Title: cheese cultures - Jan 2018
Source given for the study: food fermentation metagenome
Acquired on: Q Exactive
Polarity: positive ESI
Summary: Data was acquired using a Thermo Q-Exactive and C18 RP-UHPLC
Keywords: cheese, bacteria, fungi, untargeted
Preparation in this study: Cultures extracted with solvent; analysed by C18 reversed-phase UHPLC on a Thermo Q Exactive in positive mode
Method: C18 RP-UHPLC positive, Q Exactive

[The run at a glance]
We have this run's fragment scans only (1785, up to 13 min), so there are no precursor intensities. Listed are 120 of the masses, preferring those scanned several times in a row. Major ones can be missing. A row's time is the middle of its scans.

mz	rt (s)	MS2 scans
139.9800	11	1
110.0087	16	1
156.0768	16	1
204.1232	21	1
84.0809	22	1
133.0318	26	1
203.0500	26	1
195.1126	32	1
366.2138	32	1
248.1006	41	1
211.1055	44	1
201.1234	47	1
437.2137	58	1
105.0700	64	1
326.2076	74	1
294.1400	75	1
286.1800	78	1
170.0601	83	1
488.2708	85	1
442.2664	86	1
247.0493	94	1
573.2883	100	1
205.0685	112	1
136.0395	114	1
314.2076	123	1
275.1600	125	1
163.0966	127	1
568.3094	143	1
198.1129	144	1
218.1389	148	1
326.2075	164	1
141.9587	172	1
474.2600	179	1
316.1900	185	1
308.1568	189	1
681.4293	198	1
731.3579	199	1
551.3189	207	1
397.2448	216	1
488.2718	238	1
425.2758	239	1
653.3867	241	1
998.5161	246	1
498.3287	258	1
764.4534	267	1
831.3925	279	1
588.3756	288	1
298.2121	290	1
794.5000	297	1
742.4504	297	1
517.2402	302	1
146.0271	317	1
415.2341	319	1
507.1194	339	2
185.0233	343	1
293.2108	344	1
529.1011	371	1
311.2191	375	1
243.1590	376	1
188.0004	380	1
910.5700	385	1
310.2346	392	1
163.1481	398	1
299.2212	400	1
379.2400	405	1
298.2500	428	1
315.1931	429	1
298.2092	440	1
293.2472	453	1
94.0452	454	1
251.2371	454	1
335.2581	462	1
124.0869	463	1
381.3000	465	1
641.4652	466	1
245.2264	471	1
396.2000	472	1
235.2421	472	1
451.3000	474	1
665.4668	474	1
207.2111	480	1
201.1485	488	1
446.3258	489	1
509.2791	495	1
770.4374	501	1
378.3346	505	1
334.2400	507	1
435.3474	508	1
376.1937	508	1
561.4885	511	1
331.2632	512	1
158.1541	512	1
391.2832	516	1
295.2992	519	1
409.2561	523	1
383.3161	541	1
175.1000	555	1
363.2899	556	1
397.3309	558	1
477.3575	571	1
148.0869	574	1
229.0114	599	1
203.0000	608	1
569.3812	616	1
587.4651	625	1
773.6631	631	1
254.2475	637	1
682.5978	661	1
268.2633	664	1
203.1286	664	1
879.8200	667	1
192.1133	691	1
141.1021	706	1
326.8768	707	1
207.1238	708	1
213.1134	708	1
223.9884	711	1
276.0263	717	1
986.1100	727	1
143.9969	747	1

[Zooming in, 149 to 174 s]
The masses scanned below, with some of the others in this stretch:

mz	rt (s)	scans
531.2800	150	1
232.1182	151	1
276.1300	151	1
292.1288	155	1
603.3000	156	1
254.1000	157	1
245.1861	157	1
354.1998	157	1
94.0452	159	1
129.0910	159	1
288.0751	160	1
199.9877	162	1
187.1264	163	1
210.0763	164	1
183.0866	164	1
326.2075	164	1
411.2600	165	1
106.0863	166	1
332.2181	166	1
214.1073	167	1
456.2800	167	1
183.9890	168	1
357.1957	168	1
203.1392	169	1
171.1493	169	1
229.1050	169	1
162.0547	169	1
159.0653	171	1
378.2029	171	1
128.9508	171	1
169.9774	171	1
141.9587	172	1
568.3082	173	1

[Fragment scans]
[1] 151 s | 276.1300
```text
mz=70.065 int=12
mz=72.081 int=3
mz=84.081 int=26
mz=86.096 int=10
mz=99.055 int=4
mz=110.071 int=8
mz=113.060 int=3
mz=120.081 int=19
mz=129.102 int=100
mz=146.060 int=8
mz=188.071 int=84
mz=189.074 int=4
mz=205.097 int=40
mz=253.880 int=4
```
Small ions: 129.102 C6H13N2O+, 120.081 C8H10N+, 110.071 C5H8N3+, 86.096 C5H12N+, 70.065 C4H8N+. Possible markers: 120.081 (phenylalanine immonium).

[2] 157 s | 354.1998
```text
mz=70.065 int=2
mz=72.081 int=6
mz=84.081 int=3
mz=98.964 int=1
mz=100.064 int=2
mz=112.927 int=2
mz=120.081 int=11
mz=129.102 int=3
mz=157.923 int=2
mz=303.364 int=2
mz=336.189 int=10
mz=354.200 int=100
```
Tentative composition C15H29N3NaO5+.
Peaks: 70.065 C4H8N+; 72.081 C4H10N+; 84.081 C5H10N+; 120.081 C8H10N+; 129.102 C6H13N2O+; 336.189 C15H27N3NaO4+; 354.200 C15H29N3NaO5+ (precursor)

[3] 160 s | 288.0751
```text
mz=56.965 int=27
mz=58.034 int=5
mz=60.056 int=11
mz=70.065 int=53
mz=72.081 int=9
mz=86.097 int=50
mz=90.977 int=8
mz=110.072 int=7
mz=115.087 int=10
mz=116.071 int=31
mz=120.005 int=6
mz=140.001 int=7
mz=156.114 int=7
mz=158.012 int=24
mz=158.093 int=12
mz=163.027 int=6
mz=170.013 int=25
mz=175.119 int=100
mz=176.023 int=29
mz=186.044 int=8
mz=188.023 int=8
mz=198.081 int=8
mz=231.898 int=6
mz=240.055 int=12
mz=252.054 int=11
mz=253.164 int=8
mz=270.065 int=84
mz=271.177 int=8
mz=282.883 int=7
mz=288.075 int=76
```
Precursor loses H2O to 270.065, 2 H2O to 252.054. Small ions: 116.071 C5H10NO2+, 115.087 C5H11N2O+, 86.097 C5H12N+, 72.081 C4H10N+, 70.065 C4H8N+. Possible markers: 86.097 (leucine or isoleucine immonium), 70.065 (proline immonium).

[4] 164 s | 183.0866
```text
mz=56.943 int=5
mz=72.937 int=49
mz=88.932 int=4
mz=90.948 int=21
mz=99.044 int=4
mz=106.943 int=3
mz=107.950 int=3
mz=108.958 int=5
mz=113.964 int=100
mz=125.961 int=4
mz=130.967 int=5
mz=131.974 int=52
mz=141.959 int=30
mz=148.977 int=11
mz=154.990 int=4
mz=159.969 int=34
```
The ion is C6H15O6+. Much of the strong signal is not assigned to this ion.

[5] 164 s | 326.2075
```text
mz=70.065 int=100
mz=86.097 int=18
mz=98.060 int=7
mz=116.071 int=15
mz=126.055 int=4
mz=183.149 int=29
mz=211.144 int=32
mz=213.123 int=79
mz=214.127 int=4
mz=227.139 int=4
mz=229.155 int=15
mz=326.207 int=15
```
Tentatively Ile-Pro-Pro, CCC(C)C(N)C(=O)N1CCCC1C(=O)N1CCCC1C(=O)O or a related isomer (C16H27N3O4, [M+H]+).
Peaks: 70.065 C4H8N+; 86.097 C5H12N+; 98.060 C5H8NO+; 116.071 C5H10NO2+; 126.055 C6H8NO2+; 183.149 C10H19N2O+; 211.144 C11H19N2O2+; 213.123 C10H17N2O3+; 227.139 C11H19N2O3+; 229.155 C11H21N2O3+; 326.207 C16H28N3O4+ (precursor)

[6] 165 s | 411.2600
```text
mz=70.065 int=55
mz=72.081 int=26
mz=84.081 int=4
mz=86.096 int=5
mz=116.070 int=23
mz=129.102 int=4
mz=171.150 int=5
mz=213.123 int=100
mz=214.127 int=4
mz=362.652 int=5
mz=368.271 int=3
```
[M+H]+ of C20H34N4O5; probably CC(C)C(N)C(=O)NC(C(=O)N1CCCC1C(=O)N1CCCC1C(=O)O)C(C)C or a near isomer. Likely class: Polypeptides.
Peaks: 70.065 C4H8N+; 72.081 C4H10N+; 86.096 C5H12N+; 116.070 C5H10NO2+; 129.102 C6H13N2O+; 171.150 C9H19N2O+; 213.123 C10H17N2O3+

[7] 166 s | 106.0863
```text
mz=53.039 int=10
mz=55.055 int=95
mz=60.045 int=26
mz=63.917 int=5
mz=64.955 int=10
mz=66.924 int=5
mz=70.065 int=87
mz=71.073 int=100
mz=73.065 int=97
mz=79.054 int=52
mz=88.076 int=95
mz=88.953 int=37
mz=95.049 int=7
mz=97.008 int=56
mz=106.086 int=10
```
Ion C4H12NO2+, likely [M+H]+ of C4H11NO2; structure open.

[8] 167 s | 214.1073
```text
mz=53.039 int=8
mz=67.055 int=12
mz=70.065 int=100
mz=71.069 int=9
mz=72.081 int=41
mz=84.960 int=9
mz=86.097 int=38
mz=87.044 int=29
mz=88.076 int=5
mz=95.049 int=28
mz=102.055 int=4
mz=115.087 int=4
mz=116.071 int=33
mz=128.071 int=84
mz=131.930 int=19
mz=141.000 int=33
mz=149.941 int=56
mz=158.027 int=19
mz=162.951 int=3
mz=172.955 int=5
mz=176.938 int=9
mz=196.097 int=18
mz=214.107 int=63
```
Tentatively 2-[[(2E,4E)-hexa-2,4-dienoyl]amino]-3-hydroxybutanoic acid, CC=CC=CC(=O)NC(C(=O)O)C(C)O or a related isomer (C10H15NO4, [M+H]+).
Chance of each structure for C10H15NO4 [M+H]+: 2-[[(2E,4E)-hexa-2,4-dienoyl]amino]-3-hydroxybutanoic acid, CC=CC=CC(=O)NC(C(=O)O)C(C)O 0.44; 2-(hexa-2,4-dienoylamino)-4-hydroxybutanoic acid, CC=CC=CC(=O)NC(CCO)C(=O)O 0.06; none of these 0.50
Peaks: 53.039 C4H5+; 67.055 C5H7+; 70.065 C4H8N+; 72.081 C4H10N+; 86.097 C5H12N+; 87.044 C4H7O2+; 88.076 C4H10NO+; 95.049 C6H7O+; 116.071 C5H10NO2+; 128.071 C6H10NO2+; 196.097 C10H14NO3+; 214.107 C10H16NO4+ (precursor)

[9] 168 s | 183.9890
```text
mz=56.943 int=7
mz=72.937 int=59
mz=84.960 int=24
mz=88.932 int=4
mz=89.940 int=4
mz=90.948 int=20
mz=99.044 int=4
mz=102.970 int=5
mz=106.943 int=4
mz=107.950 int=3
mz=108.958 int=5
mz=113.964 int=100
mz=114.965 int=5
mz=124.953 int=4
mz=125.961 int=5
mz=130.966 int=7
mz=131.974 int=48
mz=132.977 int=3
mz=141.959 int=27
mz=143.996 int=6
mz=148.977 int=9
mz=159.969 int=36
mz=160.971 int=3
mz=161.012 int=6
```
Likely inorganic or metal-containing ion.

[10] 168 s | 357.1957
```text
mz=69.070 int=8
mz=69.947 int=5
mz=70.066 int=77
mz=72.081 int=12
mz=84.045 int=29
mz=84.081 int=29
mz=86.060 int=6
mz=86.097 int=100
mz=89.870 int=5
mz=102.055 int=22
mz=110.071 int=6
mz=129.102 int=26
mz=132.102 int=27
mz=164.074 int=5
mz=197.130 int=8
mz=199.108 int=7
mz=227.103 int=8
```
Candidate ion formulas, none certain: C16H29N4O3S+ 0.65. Top candidate: [M+H]+ of C16H28N4O3S. Assuming C16H29N4O3S+: assigned product ions: 199.108 C9H15N2O3+, 164.074 C6H14NO2S+, 132.102 C6H14NO2+, 129.102 C6H13N2O+, 110.071 C5H8N3+, 102.055 C4H8NO2+, 86.097 C5H12N+, 86.060 C4H8NO+, 84.081 C5H10N+, 84.045 C4H6NO+, 72.081 C4H10N+, 70.066 C4H8N+, 69.070 C5H9+.

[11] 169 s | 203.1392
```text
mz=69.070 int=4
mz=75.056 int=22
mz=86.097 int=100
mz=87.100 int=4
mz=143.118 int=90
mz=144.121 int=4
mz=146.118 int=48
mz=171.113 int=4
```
Tentatively methyl (2S)-2-[(2-aminoacetyl)amino]-4-methylpentanoate, COC(=O)C(CC(C)C)NC(=O)CN or a related isomer (C9H18N2O3, [M+H]+). Likely class: Carboxylic acids and derivatives.
Peaks: 75.056 C2H7N2O+; 86.097 C5H12N+; 143.118 C7H15N2O+; 146.118 C7H16NO2+

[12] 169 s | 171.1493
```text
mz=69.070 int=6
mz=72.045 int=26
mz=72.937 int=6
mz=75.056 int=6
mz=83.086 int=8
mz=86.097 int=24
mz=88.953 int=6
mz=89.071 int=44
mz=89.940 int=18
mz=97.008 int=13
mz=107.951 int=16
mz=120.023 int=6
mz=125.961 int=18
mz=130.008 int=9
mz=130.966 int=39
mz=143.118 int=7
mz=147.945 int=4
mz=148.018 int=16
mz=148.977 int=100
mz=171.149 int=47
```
Tentative composition C9H19N2O+. Much of the strong signal is not assigned to this ion.

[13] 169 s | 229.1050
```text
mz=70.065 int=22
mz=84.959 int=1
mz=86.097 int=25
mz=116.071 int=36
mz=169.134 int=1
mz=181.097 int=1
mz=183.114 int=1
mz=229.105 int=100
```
Small ions: 86.097 C5H12N+, 70.065 C4H8N+. Possible markers: 86.097 (leucine or isoleucine immonium), 70.065 (proline immonium).

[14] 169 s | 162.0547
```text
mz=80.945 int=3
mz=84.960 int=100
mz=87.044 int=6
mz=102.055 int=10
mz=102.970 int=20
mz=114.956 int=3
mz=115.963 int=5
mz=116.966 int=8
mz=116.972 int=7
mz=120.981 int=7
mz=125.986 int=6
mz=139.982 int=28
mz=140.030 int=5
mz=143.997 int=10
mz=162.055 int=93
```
Likely metal adduct ion.

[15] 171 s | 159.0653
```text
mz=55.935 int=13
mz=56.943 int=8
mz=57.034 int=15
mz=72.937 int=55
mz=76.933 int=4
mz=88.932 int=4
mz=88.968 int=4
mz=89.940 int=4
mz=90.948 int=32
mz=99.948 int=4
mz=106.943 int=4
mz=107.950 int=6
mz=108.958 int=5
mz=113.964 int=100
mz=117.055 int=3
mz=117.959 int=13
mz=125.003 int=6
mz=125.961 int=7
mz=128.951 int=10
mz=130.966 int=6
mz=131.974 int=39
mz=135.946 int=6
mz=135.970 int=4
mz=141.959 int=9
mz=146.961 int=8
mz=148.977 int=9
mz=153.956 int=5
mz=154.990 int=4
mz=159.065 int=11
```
Tentative composition C7H11O4+. This spectrum alone may not be enough to confirm it. Much of the strong signal is not assigned to this ion.

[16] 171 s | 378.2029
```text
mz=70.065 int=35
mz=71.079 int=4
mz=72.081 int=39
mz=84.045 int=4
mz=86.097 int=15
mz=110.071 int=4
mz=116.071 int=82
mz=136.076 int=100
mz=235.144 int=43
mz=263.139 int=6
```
Ion C19H28N3O5+, likely [M+H]+ of C19H27N3O5; structure open. Likely class: Carboxylic acids and derivatives.
Chance of each structure for C19H27N3O5 [M+H]+: Val-Tyr-Pro, CC(C)C(N)C(=O)NC(Cc1ccc(O)cc1)C(=O)N1CCCC1C(=O)O 0.27; Tyr-Val-Pro, CC(C)C(NC(=O)C(N)Cc1ccc(O)cc1)C(=O)N1CCCC1C(=O)O 0.20; none of these 0.53
Peaks: 70.065 C4H8N+; 72.081 C4H10N+; 86.097 C5H12N+; 110.071 C5H8N3+; 116.071 C5H10NO2+; 136.076 C8H10NO+; 235.144 C13H19N2O2+; 263.139 C14H19N2O3+

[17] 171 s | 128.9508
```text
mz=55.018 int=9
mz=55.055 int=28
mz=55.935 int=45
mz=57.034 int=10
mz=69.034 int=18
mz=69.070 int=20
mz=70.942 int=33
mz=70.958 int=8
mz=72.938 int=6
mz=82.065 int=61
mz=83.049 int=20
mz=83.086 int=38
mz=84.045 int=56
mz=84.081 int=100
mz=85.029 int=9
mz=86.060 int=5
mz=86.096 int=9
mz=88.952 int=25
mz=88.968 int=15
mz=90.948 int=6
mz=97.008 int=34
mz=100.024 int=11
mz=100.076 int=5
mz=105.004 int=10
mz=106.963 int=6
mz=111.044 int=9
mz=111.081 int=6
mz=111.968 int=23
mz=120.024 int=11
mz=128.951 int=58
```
Likely inorganic or metal-containing ion. A better scan would help confirm this.

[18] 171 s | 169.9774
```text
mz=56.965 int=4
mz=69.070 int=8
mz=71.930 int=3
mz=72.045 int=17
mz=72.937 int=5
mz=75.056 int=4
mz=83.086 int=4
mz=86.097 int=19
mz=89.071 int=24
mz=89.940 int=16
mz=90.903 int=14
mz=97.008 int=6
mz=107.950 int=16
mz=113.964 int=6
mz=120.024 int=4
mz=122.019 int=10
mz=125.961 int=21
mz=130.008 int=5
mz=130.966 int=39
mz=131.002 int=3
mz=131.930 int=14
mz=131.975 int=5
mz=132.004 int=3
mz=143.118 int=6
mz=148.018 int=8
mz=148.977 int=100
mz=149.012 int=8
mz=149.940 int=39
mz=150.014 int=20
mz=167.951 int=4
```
Likely inorganic or metal-containing ion.

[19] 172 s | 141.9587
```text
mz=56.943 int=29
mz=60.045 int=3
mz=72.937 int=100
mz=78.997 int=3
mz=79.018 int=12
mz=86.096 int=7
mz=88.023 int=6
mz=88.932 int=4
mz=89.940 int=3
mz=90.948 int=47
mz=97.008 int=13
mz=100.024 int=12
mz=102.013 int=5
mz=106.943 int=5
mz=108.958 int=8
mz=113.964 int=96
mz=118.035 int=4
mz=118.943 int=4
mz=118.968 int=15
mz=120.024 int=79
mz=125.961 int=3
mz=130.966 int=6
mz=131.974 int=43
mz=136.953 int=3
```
Likely inorganic or metal-containing ion.

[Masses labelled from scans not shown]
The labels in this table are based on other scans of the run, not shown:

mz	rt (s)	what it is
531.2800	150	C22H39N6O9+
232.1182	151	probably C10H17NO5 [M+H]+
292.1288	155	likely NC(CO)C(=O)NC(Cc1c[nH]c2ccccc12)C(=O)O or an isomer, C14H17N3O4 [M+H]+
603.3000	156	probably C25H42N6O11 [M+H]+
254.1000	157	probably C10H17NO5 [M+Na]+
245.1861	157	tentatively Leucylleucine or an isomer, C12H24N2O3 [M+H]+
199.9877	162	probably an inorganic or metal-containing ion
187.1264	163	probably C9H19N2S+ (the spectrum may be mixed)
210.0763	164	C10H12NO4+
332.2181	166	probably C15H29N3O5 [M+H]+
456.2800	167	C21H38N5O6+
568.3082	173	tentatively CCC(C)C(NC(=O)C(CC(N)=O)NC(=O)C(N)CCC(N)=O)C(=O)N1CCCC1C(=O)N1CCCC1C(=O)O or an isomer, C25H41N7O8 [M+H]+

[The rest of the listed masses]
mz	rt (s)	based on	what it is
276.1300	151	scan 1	not assigned
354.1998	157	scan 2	tentatively C15H29N3NaO5+
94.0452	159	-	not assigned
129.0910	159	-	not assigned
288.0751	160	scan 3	not assigned
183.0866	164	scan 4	probably C6H15O6+ (the spectrum may be mixed)
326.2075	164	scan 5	tentatively Ile-Pro-Pro or an isomer, C16H27N3O4 [M+H]+
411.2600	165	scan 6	likely CC(C)C(N)C(=O)NC(C(=O)N1CCCC1C(=O)N1CCCC1C(=O)O)C(C)C or an isomer, C20H34N4O5 [M+H]+
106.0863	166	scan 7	probably C4H11NO2 [M+H]+
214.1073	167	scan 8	tentatively 2-[[(2E,4E)-hexa-2,4-dienoyl]amino]-3-hydroxybutanoic acid or an isomer, C10H15NO4 [M+H]+
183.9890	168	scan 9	probably an inorganic or metal-containing ion
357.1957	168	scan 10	not assigned
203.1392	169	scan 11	tentatively methyl (2S)-2-[(2-aminoacetyl)amino]-4-methylpentanoate or an isomer, C9H18N2O3 [M+H]+
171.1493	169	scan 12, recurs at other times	tentatively C9H19N2O+ (the spectrum may be mixed) (perhaps background, or a peak's tail)
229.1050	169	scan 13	not assigned
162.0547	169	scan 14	probably a metal adduct ion
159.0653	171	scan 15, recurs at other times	tentatively C7H11O4+ (the spectrum may be mixed) (perhaps background, or a peak's tail)
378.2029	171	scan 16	probably C19H27N3O5 [M+H]+
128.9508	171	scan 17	probably an inorganic or metal-containing ion
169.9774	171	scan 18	probably an inorganic or metal-containing ion
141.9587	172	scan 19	probably an inorganic or metal-containing ion